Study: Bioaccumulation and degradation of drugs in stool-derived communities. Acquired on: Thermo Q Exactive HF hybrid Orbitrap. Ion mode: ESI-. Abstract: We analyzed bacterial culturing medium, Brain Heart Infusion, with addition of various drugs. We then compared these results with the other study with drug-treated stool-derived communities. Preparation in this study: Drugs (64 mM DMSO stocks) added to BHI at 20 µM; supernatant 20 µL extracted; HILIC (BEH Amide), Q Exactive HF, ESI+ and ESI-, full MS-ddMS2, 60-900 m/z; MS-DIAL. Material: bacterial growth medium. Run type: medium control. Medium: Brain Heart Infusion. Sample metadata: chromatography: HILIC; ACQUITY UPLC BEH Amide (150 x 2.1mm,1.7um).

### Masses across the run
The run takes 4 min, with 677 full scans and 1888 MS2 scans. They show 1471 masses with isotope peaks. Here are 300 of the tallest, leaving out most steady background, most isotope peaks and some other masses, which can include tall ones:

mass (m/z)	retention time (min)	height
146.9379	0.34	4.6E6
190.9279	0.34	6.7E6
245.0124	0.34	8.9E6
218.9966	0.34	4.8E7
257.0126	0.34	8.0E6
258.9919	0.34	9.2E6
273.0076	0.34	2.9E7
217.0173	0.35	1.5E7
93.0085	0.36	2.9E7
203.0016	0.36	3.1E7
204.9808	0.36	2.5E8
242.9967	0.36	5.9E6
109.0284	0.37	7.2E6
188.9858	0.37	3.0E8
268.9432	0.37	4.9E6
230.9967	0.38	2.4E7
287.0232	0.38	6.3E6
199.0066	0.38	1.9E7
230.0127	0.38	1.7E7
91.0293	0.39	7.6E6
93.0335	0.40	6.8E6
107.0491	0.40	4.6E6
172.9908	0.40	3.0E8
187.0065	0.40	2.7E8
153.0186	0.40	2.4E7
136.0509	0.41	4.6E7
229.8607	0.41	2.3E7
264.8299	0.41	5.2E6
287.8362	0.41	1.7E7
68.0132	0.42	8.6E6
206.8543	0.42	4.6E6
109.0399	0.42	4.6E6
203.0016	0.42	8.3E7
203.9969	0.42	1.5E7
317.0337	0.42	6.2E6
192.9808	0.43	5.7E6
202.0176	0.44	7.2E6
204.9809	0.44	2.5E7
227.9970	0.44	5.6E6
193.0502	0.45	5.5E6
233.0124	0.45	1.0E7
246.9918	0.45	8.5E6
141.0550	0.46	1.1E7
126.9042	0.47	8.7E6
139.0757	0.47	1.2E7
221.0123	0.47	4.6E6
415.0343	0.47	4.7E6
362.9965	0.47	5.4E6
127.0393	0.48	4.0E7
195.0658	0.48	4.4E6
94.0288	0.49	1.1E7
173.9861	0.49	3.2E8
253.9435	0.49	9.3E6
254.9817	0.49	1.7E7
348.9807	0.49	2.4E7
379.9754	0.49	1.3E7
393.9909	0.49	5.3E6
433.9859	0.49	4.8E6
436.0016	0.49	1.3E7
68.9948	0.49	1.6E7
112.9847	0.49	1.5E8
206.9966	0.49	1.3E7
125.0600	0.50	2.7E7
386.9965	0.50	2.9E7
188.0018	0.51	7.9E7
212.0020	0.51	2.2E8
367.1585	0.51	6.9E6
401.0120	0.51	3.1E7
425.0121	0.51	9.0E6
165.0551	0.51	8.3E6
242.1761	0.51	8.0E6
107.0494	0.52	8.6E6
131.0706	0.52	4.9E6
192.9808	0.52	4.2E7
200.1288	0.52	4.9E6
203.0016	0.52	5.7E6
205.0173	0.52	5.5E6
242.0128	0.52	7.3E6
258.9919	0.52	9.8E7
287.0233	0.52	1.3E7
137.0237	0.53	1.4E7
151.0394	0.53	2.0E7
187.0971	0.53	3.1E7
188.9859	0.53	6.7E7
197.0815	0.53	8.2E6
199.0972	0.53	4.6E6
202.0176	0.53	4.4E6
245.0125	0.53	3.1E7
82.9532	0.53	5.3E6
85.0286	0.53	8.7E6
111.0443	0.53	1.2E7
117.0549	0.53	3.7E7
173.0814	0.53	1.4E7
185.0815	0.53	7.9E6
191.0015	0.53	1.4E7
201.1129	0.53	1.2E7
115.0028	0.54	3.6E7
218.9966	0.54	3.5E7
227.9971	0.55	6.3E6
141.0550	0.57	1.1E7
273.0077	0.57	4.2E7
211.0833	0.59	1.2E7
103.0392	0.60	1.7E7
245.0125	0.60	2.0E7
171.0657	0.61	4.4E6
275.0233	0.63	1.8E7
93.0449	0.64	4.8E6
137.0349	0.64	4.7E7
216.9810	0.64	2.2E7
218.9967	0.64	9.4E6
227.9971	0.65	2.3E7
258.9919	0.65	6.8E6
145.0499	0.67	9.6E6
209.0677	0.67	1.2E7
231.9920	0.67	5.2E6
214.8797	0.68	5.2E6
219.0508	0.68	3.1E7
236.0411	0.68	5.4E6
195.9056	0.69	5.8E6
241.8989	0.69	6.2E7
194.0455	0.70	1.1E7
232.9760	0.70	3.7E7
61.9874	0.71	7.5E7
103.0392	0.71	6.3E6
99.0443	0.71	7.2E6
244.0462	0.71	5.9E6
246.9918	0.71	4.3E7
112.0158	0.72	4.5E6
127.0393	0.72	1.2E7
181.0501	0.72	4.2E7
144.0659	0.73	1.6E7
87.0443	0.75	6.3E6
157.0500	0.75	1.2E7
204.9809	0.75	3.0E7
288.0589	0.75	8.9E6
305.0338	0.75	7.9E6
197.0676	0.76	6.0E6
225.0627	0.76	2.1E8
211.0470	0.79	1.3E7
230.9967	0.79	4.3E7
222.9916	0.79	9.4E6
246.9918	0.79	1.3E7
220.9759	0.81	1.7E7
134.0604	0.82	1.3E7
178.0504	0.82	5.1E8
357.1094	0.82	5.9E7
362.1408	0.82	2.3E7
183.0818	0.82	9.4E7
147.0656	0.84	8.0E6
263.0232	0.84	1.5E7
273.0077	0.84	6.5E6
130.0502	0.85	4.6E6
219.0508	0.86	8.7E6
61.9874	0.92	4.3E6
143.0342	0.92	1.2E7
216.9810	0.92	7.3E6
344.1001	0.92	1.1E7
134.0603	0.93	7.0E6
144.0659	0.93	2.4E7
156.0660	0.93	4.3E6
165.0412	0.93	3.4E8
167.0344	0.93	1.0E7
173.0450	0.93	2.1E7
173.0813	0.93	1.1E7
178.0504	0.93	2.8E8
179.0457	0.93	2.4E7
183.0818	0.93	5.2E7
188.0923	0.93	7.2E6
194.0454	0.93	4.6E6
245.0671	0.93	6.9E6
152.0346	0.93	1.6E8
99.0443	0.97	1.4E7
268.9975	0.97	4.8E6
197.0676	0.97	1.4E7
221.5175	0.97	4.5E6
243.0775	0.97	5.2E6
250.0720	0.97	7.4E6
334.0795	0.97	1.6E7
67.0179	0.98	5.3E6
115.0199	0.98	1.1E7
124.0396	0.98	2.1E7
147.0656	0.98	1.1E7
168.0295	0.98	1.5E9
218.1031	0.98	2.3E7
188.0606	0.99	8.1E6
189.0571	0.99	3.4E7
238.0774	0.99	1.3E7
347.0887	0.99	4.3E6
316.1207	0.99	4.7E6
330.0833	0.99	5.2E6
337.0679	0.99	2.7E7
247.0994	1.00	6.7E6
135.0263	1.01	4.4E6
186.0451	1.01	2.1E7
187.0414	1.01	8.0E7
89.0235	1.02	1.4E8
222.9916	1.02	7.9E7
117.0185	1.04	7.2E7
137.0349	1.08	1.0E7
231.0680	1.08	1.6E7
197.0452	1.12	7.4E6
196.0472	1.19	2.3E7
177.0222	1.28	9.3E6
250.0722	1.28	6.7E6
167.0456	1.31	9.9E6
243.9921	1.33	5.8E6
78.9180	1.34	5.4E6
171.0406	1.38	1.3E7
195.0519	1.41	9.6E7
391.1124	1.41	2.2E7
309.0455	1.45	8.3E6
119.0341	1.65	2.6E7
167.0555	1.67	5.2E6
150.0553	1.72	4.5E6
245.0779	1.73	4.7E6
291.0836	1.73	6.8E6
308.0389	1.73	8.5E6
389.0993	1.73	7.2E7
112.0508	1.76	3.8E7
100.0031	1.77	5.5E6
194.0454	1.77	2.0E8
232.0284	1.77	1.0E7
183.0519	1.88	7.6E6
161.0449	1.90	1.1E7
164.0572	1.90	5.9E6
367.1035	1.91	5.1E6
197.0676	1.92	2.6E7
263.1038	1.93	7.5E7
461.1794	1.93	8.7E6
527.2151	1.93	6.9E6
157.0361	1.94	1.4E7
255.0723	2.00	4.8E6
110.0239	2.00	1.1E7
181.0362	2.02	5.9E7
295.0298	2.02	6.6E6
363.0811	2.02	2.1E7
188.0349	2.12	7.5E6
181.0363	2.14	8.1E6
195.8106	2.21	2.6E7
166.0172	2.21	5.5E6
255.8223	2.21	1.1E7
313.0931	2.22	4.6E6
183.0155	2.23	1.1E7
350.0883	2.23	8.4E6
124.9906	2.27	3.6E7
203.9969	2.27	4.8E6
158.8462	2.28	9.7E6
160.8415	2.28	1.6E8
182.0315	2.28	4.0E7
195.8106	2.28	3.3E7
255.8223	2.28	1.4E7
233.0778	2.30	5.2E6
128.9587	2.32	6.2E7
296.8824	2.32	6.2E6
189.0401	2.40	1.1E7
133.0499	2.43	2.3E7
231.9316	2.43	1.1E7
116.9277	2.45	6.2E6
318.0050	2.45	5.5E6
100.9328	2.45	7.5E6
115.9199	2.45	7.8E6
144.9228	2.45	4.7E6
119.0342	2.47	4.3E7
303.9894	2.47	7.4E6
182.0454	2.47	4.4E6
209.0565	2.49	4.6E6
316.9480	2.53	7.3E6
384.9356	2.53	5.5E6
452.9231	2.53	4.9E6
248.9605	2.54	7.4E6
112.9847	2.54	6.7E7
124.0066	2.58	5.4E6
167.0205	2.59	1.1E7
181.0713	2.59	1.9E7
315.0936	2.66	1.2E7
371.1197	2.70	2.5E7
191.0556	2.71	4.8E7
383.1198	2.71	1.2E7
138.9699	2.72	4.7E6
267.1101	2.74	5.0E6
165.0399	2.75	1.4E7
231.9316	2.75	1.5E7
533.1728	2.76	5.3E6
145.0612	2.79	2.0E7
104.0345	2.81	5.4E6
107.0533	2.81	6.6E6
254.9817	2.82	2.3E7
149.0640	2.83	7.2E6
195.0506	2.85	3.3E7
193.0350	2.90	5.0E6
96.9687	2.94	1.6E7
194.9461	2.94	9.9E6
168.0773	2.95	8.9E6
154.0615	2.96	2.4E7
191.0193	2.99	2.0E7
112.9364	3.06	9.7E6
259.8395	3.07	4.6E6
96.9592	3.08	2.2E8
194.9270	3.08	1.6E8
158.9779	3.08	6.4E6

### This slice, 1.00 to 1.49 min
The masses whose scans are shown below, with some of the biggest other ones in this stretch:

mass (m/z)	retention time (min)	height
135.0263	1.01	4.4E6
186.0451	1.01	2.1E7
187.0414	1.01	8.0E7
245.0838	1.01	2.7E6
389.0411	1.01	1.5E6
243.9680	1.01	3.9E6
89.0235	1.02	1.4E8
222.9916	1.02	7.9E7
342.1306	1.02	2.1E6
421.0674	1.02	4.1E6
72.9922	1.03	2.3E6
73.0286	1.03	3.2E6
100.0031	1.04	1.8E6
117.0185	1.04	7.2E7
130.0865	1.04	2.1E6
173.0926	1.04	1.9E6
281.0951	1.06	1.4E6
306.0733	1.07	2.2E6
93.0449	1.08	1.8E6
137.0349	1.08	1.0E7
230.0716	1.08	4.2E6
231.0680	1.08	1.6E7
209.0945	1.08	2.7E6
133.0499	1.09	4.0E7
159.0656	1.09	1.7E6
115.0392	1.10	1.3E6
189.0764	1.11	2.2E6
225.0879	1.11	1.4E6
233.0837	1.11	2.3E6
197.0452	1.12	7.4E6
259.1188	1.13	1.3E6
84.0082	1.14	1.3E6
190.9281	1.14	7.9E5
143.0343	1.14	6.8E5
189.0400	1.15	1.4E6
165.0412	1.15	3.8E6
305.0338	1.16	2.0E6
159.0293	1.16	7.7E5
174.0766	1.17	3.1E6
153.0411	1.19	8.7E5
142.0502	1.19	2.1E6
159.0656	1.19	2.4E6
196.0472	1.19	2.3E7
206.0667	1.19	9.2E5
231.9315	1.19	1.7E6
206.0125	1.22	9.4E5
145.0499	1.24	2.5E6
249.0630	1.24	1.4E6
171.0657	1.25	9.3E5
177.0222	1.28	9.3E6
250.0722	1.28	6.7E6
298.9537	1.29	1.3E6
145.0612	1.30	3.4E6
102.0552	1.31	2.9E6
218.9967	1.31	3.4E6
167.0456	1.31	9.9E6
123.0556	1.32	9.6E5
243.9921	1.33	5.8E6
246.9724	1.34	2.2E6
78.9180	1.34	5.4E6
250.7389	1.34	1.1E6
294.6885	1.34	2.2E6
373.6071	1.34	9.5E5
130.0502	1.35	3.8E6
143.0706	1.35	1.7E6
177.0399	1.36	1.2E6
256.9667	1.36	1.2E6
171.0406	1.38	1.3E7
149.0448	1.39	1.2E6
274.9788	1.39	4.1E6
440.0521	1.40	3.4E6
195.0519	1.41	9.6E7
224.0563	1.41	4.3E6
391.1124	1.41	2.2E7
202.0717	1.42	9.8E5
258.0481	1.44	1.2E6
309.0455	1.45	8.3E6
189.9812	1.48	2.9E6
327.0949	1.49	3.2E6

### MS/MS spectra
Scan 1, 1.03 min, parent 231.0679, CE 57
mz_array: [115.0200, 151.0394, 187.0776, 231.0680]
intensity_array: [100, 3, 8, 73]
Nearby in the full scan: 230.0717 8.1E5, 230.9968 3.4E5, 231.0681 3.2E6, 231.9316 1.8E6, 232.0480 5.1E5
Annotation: Ranked ion formulas (unconfirmed): C10H15O4S- 0.36.

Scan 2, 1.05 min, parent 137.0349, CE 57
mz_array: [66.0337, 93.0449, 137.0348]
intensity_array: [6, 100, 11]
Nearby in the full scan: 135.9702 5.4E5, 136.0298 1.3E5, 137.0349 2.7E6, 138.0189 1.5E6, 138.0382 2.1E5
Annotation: Ion formula C6H5N2O2-; adduct and structure open.
Peaks: m/z 137.0348 C6H5N2O2- precursor; m/z 93.0449 C5H5N2- loss of CO2; m/z 66.0337 C4H4N- loss of C2HNO2

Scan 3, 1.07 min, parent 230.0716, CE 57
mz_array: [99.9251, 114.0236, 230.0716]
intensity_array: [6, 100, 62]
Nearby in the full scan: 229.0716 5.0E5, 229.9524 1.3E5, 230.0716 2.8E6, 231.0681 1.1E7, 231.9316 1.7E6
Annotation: Unassigned.

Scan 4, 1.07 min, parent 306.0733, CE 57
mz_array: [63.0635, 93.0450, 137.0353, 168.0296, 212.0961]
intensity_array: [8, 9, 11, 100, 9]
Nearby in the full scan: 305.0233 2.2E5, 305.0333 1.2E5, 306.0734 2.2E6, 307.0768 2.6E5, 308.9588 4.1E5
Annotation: Ranked ion formulas (unconfirmed): C13H12N3O6- 0.25.

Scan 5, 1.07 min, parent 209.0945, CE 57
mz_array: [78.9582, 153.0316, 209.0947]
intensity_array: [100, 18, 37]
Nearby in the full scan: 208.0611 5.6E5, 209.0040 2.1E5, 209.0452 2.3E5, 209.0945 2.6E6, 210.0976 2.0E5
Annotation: Ion C8H18O4P-, likely [M-H]- of C8H19O4P; structure open. Class: Organic phosphoric acids and derivatives.
Candidates for C8H19O4P [M-H]-, with the chance of each: ditert-butyl hydrogen phosphate, CC(C)(C)OP(=O)(O)OC(C)(C)C (18%); Di-n-butyl phosphate, CCCCOP(=O)(O)OCCCC (18%); something else (64%)
Peaks: m/z 209.0947 C8H18O4P- precursor; m/z 153.0316 C4H10O4P- loss of C4H8; m/z 78.9582 O3P-

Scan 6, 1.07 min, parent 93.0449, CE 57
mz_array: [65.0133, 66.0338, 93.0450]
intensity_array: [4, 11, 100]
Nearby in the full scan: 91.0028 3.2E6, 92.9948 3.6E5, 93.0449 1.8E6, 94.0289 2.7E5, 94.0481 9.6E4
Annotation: Elutes with scan 2, which has this ion among its fragments, so it may be a piece formed before the scan. From this scan alone: Ion formula C5H5N2-; adduct and structure open. May be an in-source fragment.
Peaks: m/z 93.0450 C5H5N2- precursor; m/z 66.0338 C4H4N- loss of HCN; m/z 65.0133 C3HN2- loss of C2H4

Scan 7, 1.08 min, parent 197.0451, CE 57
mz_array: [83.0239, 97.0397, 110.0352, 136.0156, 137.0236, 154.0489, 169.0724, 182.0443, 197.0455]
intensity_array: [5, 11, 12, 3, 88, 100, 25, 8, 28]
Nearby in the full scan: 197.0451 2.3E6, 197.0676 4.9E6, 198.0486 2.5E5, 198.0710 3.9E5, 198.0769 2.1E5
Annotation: Ion formula C9H9O5-; adduct and structure open. The spectrum may be mixed.

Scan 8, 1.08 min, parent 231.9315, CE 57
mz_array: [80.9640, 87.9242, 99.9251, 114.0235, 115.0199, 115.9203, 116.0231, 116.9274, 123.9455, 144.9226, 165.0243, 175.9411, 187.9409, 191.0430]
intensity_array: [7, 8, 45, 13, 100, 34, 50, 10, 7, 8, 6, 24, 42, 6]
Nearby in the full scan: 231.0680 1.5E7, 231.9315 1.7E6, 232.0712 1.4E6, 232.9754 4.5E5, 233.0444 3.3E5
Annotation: Reads as inorganic or metal-containing ion. This scan alone may not settle the call.

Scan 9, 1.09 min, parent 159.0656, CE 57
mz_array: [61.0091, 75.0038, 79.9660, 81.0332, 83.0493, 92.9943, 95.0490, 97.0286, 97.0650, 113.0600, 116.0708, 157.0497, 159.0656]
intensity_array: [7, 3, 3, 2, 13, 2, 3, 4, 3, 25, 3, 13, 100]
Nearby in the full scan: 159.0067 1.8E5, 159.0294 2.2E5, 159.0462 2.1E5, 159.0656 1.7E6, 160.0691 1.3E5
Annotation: Ion formula C7H11O4-; adduct and structure open.
Peaks: m/z 159.0656 C7H11O4- precursor; m/z 113.0600 C6H9O2- loss of CH2O2; m/z 97.0650 C6H9O- loss of CH2O3; m/z 97.0286 C5H5O2- loss of C2H6O2; m/z 95.0490 C6H7O- loss of CH2O2 + H2O; m/z 83.0493 C5H7O- loss of C2H4O3; m/z 81.0332 C5H5O- loss of C2H6O3

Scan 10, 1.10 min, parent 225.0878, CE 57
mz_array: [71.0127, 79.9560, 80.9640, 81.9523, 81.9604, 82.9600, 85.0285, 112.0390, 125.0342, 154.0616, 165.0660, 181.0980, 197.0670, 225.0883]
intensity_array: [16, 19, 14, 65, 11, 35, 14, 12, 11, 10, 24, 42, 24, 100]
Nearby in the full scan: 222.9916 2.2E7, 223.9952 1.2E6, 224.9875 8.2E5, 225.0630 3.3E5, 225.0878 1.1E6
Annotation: Ion formula C10H13N2O4-; adduct and structure open. Class: Carboxylic acids and derivatives. This scan alone may not settle the call. The spectrum may be mixed.
Peaks: m/z 225.0883 C10H13N2O4- precursor; m/z 181.0980 C9H13N2O2- loss of CO2; m/z 165.0660 C8H9N2O2- loss of C2H4O2; m/z 125.0342 C5H5N2O2-; m/z 112.0390 C5H6NO2-; m/z 85.0285 C4H5O2-; m/z 71.0127 C3H3O2-

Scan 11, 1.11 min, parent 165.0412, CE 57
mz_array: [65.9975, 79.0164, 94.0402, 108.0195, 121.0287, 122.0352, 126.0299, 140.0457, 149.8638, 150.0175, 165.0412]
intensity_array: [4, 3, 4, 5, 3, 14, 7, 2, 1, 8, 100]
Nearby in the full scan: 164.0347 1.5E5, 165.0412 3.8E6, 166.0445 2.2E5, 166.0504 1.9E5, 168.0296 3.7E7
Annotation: Tentatively 1-Methylxanthine, Cn1c(=O)[nH]c2nc[nH]c2c1=O or a related isomer (C6H6N4O2, [M-H]-). This scan alone may not settle the call.
Candidates for C6H6N4O2 [M-H]-, with the chance of each: 1-Methylxanthine, Cn1c(=O)[nH]c2nc[nH]c2c1=O (26%); something else (74%)
Peaks: m/z 165.0412 C6H5N4O2- precursor; m/z 126.0299 C4H4N3O2- loss of C2HN; m/z 122.0352 C5H4N3O- loss of HNCO; m/z 108.0195 C4H2N3O- loss of C2H3NO; m/z 94.0402 C4H4N3- loss of C2HNO2; m/z 65.9975 C3NO- loss of C3H5N3O

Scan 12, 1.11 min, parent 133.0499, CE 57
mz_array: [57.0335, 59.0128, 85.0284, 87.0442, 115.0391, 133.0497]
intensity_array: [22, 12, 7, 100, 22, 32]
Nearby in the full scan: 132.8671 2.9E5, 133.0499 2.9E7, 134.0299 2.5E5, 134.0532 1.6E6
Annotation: Ion formula C5H9O4-; adduct and structure open.
Peaks: m/z 133.0497 C5H9O4- precursor; m/z 115.0391 C5H7O3- loss of H2O; m/z 87.0442 C4H7O2- loss of CH2O2; m/z 85.0284 C4H5O2- loss of CH4O2; m/z 59.0128 C2H3O2- loss of C3H6O2; m/z 57.0335 C3H5O- loss of C2H4O3

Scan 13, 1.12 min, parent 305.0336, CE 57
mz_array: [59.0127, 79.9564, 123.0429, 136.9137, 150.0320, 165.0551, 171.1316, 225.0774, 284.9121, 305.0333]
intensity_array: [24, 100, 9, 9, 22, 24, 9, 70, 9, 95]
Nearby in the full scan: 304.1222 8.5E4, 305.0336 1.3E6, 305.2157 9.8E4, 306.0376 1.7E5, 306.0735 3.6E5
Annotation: Ion C11H13O8S-, likely [M-H]- of C11H14O8S; structure open.
Candidates for C11H14O8S [M-H]-, with the chance of each: COc1cc(C(O)COC(C)=O)ccc1OS(=O)(=O)O (in silico) (10%); something else (90%)
Peaks: m/z 305.0333 C11H13O8S- precursor; m/z 225.0774 C11H13O5- loss of SO3; m/z 165.0551 C9H9O3-; m/z 123.0429 C7H7O2-; m/z 59.0127 C2H3O2-

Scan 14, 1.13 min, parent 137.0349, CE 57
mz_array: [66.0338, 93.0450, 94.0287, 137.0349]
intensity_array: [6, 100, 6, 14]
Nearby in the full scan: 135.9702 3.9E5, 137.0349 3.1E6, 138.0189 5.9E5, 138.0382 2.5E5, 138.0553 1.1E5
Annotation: Ion C6H5N2O2-, likely [M-H]- of C6H6N2O2; structure open.
Candidates for C6H6N2O2 [M-H]-, with the chance of each: 2-aminonicotinic acid, Nc1ncccc1C(=O)O (31%); 4-aminonicotinic acid, Nc1ccncc1C(=O)O (12%); 6-aminonicotinic acid, Nc1ccc(C(=O)O)cn1 (7%); something else (50%)
Peaks: m/z 137.0349 C6H5N2O2- precursor; m/z 94.0287 C5H4NO- loss of HNCO; m/z 93.0450 C5H5N2- loss of CO2; m/z 66.0338 C4H4N- loss of C2HNO2

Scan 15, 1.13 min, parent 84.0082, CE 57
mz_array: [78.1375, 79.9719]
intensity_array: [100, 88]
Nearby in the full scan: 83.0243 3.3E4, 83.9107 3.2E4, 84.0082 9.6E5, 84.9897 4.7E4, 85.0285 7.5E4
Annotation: Ion formula probably C3H2NO2-. May be an in-source fragment. Much of the strong signal is not assigned to this ion.

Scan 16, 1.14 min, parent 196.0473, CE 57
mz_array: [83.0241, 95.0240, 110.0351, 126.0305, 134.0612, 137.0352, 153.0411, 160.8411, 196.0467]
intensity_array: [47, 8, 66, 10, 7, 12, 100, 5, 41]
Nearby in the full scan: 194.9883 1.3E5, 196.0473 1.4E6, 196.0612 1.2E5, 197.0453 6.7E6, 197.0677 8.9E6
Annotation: Losses from the precursor: HNCO to 153.0411.

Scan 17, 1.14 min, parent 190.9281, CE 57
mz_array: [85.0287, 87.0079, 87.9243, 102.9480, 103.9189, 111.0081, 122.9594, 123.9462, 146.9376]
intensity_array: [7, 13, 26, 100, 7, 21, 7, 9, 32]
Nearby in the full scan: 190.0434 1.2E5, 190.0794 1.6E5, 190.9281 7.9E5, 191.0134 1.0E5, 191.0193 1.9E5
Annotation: Reads as inorganic or metal-containing ion.

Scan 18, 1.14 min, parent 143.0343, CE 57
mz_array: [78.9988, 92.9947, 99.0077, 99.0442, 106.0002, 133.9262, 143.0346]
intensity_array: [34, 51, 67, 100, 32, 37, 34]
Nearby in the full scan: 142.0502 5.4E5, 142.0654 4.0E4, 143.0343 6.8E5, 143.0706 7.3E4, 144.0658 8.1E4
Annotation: Ion C6H7O4-, likely [M-H]- of C6H8O4; structure open.
Candidates for C6H8O4 [M-H]-, with the chance of each: Lactide, CC1OC(=O)C(C)OC1=O (31%); dimethylmaleic acid, CC(C(=O)O)=C(C)C(=O)O (7%); Dihydromuconic acid, O=C(O)CC=CCC(=O)O (5%); 1,1-Cyclobutanedicarboxylic acid, O=C(O)C1(C(=O)O)CCC1 (4%); 1-(carboxymethyl)cyclopropane-1-carboxylic acid, O=C(O)CC1(C(=O)O)CC1 (3%); something else (50%)
Peaks: m/z 143.0346 C6H7O4- precursor; m/z 99.0442 C5H7O2- loss of CO2; m/z 99.0077 C4H3O3- loss of C2H4O

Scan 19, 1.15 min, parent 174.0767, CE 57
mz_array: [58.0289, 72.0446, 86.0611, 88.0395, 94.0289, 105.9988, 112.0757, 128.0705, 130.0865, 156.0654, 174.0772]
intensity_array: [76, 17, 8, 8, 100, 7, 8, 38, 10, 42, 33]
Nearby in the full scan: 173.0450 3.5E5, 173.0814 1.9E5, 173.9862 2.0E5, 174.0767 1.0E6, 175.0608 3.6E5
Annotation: Ion formula C7H12NO4-; adduct and structure open.
Peaks: m/z 174.0772 C7H12NO4- precursor; m/z 156.0654 C7H10NO3- loss of H2O; m/z 130.0865 C6H12NO2- loss of CO2; m/z 128.0705 C6H10NO2- loss of CH2O2; m/z 112.0757 C6H10NO- loss of CH2O3; m/z 94.0289 C5H4NO-; m/z 88.0395 C3H6NO2- loss of C4H6O2; m/z 86.0611 C4H8NO- loss of C3H4O3; m/z 72.0446 C3H6NO-; m/z 58.0289 C2H4NO-

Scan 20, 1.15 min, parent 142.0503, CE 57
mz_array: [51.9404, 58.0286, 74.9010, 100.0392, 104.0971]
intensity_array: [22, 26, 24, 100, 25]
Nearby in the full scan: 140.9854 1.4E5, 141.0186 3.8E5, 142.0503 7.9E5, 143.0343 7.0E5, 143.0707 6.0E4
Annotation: Ion C6H8NO3-, likely [M-H]- of C6H9NO3; structure open.
Candidates for C6H9NO3 [M-H]-, with the chance of each: 1-acetylazetidine-2-carboxylic acid, CC(=O)N1CCC1C(=O)O (23%); Methyl 2-acetamidoacrylate, C=C(NC(C)=O)C(=O)OC (5%); 4-hydroxy-4-methylpiperidine-2,6-dione, CC1(O)CC(=O)NC(=O)C1 (4%); something else (68%)
Peaks: m/z 100.0392 C4H6NO2- loss of C2H2O; m/z 58.0286 C2H4NO- loss of C4H4O2

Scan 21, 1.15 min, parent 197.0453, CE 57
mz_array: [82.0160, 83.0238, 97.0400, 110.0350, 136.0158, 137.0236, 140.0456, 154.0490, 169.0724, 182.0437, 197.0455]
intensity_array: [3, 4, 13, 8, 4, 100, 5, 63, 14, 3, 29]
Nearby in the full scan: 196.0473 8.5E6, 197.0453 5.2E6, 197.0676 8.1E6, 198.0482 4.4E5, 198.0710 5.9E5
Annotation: Ion formula C9H9O5-; adduct and structure open.
Peaks: m/z 197.0455 C9H9O5- precursor; m/z 137.0236 C7H5O3- loss of C2H4O2

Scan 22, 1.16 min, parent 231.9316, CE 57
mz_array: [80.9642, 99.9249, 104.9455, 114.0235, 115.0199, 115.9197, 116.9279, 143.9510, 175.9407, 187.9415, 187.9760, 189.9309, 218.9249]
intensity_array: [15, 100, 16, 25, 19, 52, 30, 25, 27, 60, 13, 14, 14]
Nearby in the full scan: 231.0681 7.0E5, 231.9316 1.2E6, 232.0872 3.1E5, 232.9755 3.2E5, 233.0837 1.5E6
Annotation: Reads as inorganic or metal-containing ion.

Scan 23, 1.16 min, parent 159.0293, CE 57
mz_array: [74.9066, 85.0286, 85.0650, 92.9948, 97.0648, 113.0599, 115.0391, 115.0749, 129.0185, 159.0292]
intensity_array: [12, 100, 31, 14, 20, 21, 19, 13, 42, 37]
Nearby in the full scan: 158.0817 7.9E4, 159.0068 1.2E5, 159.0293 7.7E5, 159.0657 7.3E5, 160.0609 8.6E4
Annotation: Ion formula probably C6H7O5-. Another ion of the same compound would help confirm this. The spectrum may be mixed.
Peaks: m/z 159.0292 C6H7O5- precursor; m/z 129.0185 C5H5O4- loss of CH2O; m/z 115.0391 C5H7O3- loss of CO2; m/z 85.0286 C4H5O2- loss of C2H2O3

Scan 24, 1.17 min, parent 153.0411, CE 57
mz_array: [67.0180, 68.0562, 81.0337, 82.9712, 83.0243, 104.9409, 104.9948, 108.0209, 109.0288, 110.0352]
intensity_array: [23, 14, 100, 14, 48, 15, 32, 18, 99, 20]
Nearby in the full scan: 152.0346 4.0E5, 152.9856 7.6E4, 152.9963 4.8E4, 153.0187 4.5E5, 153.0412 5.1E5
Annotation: Ranked ion formulas (unconfirmed): C5H5N4O2- 0.95. Top candidate: [M-H]- of C5H6N4O2. If C5H5N4O2-: fragment formulas: 110.0352 C4H4N3O-, 108.0209 C4H2N3O-, 83.0243 C3H3N2O-. The spectrum may be mixed.

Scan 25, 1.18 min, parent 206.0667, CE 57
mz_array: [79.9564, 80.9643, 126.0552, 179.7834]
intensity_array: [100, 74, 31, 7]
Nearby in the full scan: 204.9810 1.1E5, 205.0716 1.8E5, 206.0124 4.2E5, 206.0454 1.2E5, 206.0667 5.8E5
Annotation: Ion formula probably C7H12NO6-. Another ion of the same compound would help confirm this. Much of the strong signal is not assigned to this ion.

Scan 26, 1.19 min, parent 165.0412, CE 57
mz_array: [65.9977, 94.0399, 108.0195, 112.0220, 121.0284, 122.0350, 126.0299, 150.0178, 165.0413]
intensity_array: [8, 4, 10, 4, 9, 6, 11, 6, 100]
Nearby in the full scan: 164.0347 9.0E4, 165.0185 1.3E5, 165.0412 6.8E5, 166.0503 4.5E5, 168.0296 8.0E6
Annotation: Tentatively 1-Methylxanthine, Cn1c(=O)[nH]c2nc[nH]c2c1=O or a related isomer (C6H6N4O2, [M-H]-).
Candidates for C6H6N4O2 [M-H]-, with the chance of each: 1-Methylxanthine, Cn1c(=O)[nH]c2nc[nH]c2c1=O (29%); something else (71%)
Peaks: m/z 165.0413 C6H5N4O2- precursor; m/z 126.0299 C4H4N3O2- loss of C2HN; m/z 122.0350 C5H4N3O- loss of HNCO; m/z 108.0195 C4H2N3O- loss of C2H3NO; m/z 94.0399 C4H4N3- loss of C2HNO2; m/z 65.9977 C3NO- loss of C3H5N3O

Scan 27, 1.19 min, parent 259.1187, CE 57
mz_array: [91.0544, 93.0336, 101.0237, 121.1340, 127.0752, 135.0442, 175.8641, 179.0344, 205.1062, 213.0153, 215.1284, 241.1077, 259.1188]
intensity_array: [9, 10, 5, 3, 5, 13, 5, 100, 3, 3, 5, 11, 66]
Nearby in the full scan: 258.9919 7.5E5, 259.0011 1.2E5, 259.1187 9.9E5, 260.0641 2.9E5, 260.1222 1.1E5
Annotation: Losses from the precursor: H2O to 241.1077. Ranked ion formulas (unconfirmed): C12H19O6- 0.83; C13H15N4O2- 0.16. Top candidate: [M-H]- of C12H20O6. If C12H19O6-: assigned ions: 241.1077 C12H17O5-, 215.1284 C11H19O4-, 179.0344 C9H7O4-, 135.0442 C8H7O2-, 127.0752 C7H11O2-, 101.0237 C4H5O3-, 93.0336 C6H5O-, 91.0544 C7H7-.

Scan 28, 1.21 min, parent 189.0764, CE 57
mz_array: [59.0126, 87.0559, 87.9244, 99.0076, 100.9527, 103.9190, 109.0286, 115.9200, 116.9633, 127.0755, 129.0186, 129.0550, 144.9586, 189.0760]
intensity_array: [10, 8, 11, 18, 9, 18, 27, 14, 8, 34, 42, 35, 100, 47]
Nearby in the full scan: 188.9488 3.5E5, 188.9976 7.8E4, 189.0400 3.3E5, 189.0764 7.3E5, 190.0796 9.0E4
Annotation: Ion formula probably C8H13O5-. The spectrum may be mixed.
Peaks: m/z 189.0760 C8H13O5- precursor; m/z 129.0550 C6H9O3- loss of C2H4O2; m/z 129.0186 C5H5O4- loss of C3H8O; m/z 127.0755 C7H11O2- loss of CH2O3; m/z 109.0286 C6H5O2-; m/z 99.0076 C4H3O3- loss of C4H10O2; m/z 59.0126 C2H3O2-

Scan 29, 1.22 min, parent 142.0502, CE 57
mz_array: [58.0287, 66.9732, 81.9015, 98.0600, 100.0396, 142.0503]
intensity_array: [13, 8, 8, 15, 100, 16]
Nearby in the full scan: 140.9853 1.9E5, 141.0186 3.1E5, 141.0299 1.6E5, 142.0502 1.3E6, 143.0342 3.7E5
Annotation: Ion C6H8NO3-, likely [M-H]- of C6H9NO3; structure open. Class: Carboxylic acids and derivatives.
Candidates for C6H9NO3 [M-H]-, with the chance of each: 1-acetylazetidine-2-carboxylic acid, CC(=O)N1CCC1C(=O)O (18%); 1-acetamidocyclopropane-1-carboxylic acid, CC(=O)NC1(C(=O)O)CC1 (6%); 2-acetamidobut-2-enoic acid, CC=C(NC(C)=O)C(=O)O (4%); something else (72%)
Peaks: m/z 142.0503 C6H8NO3- precursor; m/z 100.0396 C4H6NO2- loss of C2H2O; m/z 98.0600 C5H8NO- loss of CO2; m/z 58.0287 C2H4NO- loss of C4H4O2

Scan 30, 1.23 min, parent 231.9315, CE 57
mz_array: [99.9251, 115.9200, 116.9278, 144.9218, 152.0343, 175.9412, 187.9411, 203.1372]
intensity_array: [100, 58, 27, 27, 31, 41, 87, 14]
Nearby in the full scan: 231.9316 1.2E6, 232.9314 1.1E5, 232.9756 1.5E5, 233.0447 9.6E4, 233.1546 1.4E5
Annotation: Reads as inorganic or metal-containing ion.

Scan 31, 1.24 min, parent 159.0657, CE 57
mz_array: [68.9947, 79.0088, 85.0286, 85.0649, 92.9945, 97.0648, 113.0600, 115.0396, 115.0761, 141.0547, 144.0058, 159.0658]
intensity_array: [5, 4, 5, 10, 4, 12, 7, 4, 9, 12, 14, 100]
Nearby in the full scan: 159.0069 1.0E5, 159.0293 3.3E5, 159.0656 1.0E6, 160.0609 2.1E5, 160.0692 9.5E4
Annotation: Ion formula C7H11O4-; adduct and structure open.
Peaks: m/z 159.0658 C7H11O4- precursor; m/z 141.0547 C7H9O3- loss of H2O; m/z 115.0761 C6H11O2- loss of CO2; m/z 115.0396 C5H7O3- loss of C2H4O; m/z 113.0600 C6H9O2- loss of CH2O2; m/z 97.0648 C6H9O- loss of CH2O3; m/z 85.0649 C5H9O- loss of C2H2O3; m/z 85.0286 C4H5O2- loss of C3H6O2

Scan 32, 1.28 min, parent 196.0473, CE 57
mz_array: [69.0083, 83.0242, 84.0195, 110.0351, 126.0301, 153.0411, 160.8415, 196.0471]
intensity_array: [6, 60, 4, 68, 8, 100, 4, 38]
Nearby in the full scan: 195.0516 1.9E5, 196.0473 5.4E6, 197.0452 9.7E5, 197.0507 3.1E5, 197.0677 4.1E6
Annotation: Losses from the precursor: HNCO to 153.0411.

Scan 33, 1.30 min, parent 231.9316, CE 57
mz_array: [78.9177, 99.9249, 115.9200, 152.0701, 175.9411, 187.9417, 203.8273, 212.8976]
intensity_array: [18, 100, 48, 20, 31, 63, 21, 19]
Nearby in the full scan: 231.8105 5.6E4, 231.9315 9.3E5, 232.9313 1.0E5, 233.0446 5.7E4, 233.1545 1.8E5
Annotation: Reads as inorganic or metal-containing ion. This scan alone may not settle the call.

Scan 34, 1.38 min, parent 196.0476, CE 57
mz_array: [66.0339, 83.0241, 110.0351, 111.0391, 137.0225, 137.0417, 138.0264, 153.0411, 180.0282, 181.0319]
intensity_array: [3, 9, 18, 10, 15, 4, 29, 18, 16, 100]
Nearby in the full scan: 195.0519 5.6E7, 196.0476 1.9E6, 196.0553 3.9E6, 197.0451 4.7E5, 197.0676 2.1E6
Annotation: Unknown. The spectrum may be mixed.

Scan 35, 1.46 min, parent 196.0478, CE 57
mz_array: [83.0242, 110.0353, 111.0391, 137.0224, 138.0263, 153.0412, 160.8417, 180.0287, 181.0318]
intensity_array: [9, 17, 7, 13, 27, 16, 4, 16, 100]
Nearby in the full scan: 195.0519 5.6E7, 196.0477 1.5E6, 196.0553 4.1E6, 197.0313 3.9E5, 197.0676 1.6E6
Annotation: No annotation. The spectrum may be mixed.

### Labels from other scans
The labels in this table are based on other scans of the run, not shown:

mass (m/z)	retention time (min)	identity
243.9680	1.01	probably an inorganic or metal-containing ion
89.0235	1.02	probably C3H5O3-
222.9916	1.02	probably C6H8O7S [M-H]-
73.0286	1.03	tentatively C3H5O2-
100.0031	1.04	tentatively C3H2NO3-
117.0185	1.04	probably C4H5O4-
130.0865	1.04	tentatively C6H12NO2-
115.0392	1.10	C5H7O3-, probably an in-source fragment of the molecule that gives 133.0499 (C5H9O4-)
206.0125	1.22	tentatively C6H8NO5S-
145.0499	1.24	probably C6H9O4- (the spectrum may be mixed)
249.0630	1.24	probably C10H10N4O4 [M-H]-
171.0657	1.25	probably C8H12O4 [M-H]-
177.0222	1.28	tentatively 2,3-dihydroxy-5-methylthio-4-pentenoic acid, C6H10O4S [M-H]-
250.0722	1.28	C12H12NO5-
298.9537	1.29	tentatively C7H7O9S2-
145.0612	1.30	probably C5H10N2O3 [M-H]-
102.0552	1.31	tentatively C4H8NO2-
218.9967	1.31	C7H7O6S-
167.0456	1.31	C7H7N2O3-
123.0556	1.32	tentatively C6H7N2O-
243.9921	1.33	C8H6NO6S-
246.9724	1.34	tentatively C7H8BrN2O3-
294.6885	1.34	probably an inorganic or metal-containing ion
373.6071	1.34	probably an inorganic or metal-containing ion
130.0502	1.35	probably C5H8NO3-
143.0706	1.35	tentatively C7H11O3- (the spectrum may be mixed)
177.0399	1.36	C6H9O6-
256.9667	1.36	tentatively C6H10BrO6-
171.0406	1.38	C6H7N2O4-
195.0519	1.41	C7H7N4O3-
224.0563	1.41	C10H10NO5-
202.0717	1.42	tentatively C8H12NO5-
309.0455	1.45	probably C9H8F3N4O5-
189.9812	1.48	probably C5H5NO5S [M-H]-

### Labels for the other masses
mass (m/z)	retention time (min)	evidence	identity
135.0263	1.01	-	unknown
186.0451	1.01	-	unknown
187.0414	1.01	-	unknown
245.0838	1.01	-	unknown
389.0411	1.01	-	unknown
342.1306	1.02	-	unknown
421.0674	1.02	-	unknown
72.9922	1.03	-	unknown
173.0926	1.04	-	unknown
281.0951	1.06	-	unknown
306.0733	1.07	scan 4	unknown
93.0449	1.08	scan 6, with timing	C5H5N2-, probably an in-source fragment of the molecule that gives 137.0349 (C6H6N2O2)
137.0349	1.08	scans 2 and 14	probably C6H6N2O2 [M-H]-
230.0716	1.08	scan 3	unknown
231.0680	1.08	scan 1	unknown
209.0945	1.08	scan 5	probably C8H19O4P [M-H]-
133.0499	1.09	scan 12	C5H9O4-
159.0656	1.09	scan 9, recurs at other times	C7H11O4- (perhaps background, or a peak's tail)
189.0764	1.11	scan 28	tentatively C8H13O5- (the spectrum may be mixed)
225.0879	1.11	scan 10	probably C10H13N2O4- (the spectrum may be mixed)
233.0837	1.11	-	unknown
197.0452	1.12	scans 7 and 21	probably C9H9O5- (the spectrum may be mixed)
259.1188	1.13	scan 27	unknown
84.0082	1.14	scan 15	tentatively C3H2NO2- (the spectrum may be mixed)
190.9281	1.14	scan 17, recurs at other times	probably an inorganic or metal-containing ion (perhaps background, or a peak's tail)
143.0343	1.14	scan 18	probably C6H8O4 [M-H]-
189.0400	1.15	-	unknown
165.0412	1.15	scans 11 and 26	tentatively 1-Methylxanthine or an isomer, C6H6N4O2 [M-H]-
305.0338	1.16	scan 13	probably C11H14O8S [M-H]-
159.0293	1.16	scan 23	tentatively C6H7O5- (the spectrum may be mixed)
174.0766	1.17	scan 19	C7H12NO4-
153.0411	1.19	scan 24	unknown
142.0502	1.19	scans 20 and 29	probably C6H9NO3 [M-H]-
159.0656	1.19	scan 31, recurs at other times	C7H11O4- (perhaps background, or a peak's tail)
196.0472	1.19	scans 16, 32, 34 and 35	unknown
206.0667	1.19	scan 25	tentatively C7H12NO6- (the spectrum may be mixed)
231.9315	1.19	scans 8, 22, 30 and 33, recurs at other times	probably an inorganic or metal-containing ion (perhaps background, or a peak's tail)
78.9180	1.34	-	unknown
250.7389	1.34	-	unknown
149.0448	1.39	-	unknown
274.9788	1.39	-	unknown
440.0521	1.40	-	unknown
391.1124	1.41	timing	probably [2M-H]- of the molecule that gives 195.0519 (C7H8N4O3)
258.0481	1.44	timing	probably [M+NO3]- of the molecule that gives 195.0519 (C7H8N4O3)
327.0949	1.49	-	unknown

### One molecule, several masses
- At 1.08 min, 2 masses probably come from one molecule, C6H6N2O2: 137.0349 [M-H]- and 93.0449 fragment.
- At 1.41 min, 3 masses probably come from one molecule, C7H8N4O3: 195.0519 [M-H]-, 258.0481 [M+NO3]- and 391.1124 [2M-H]-.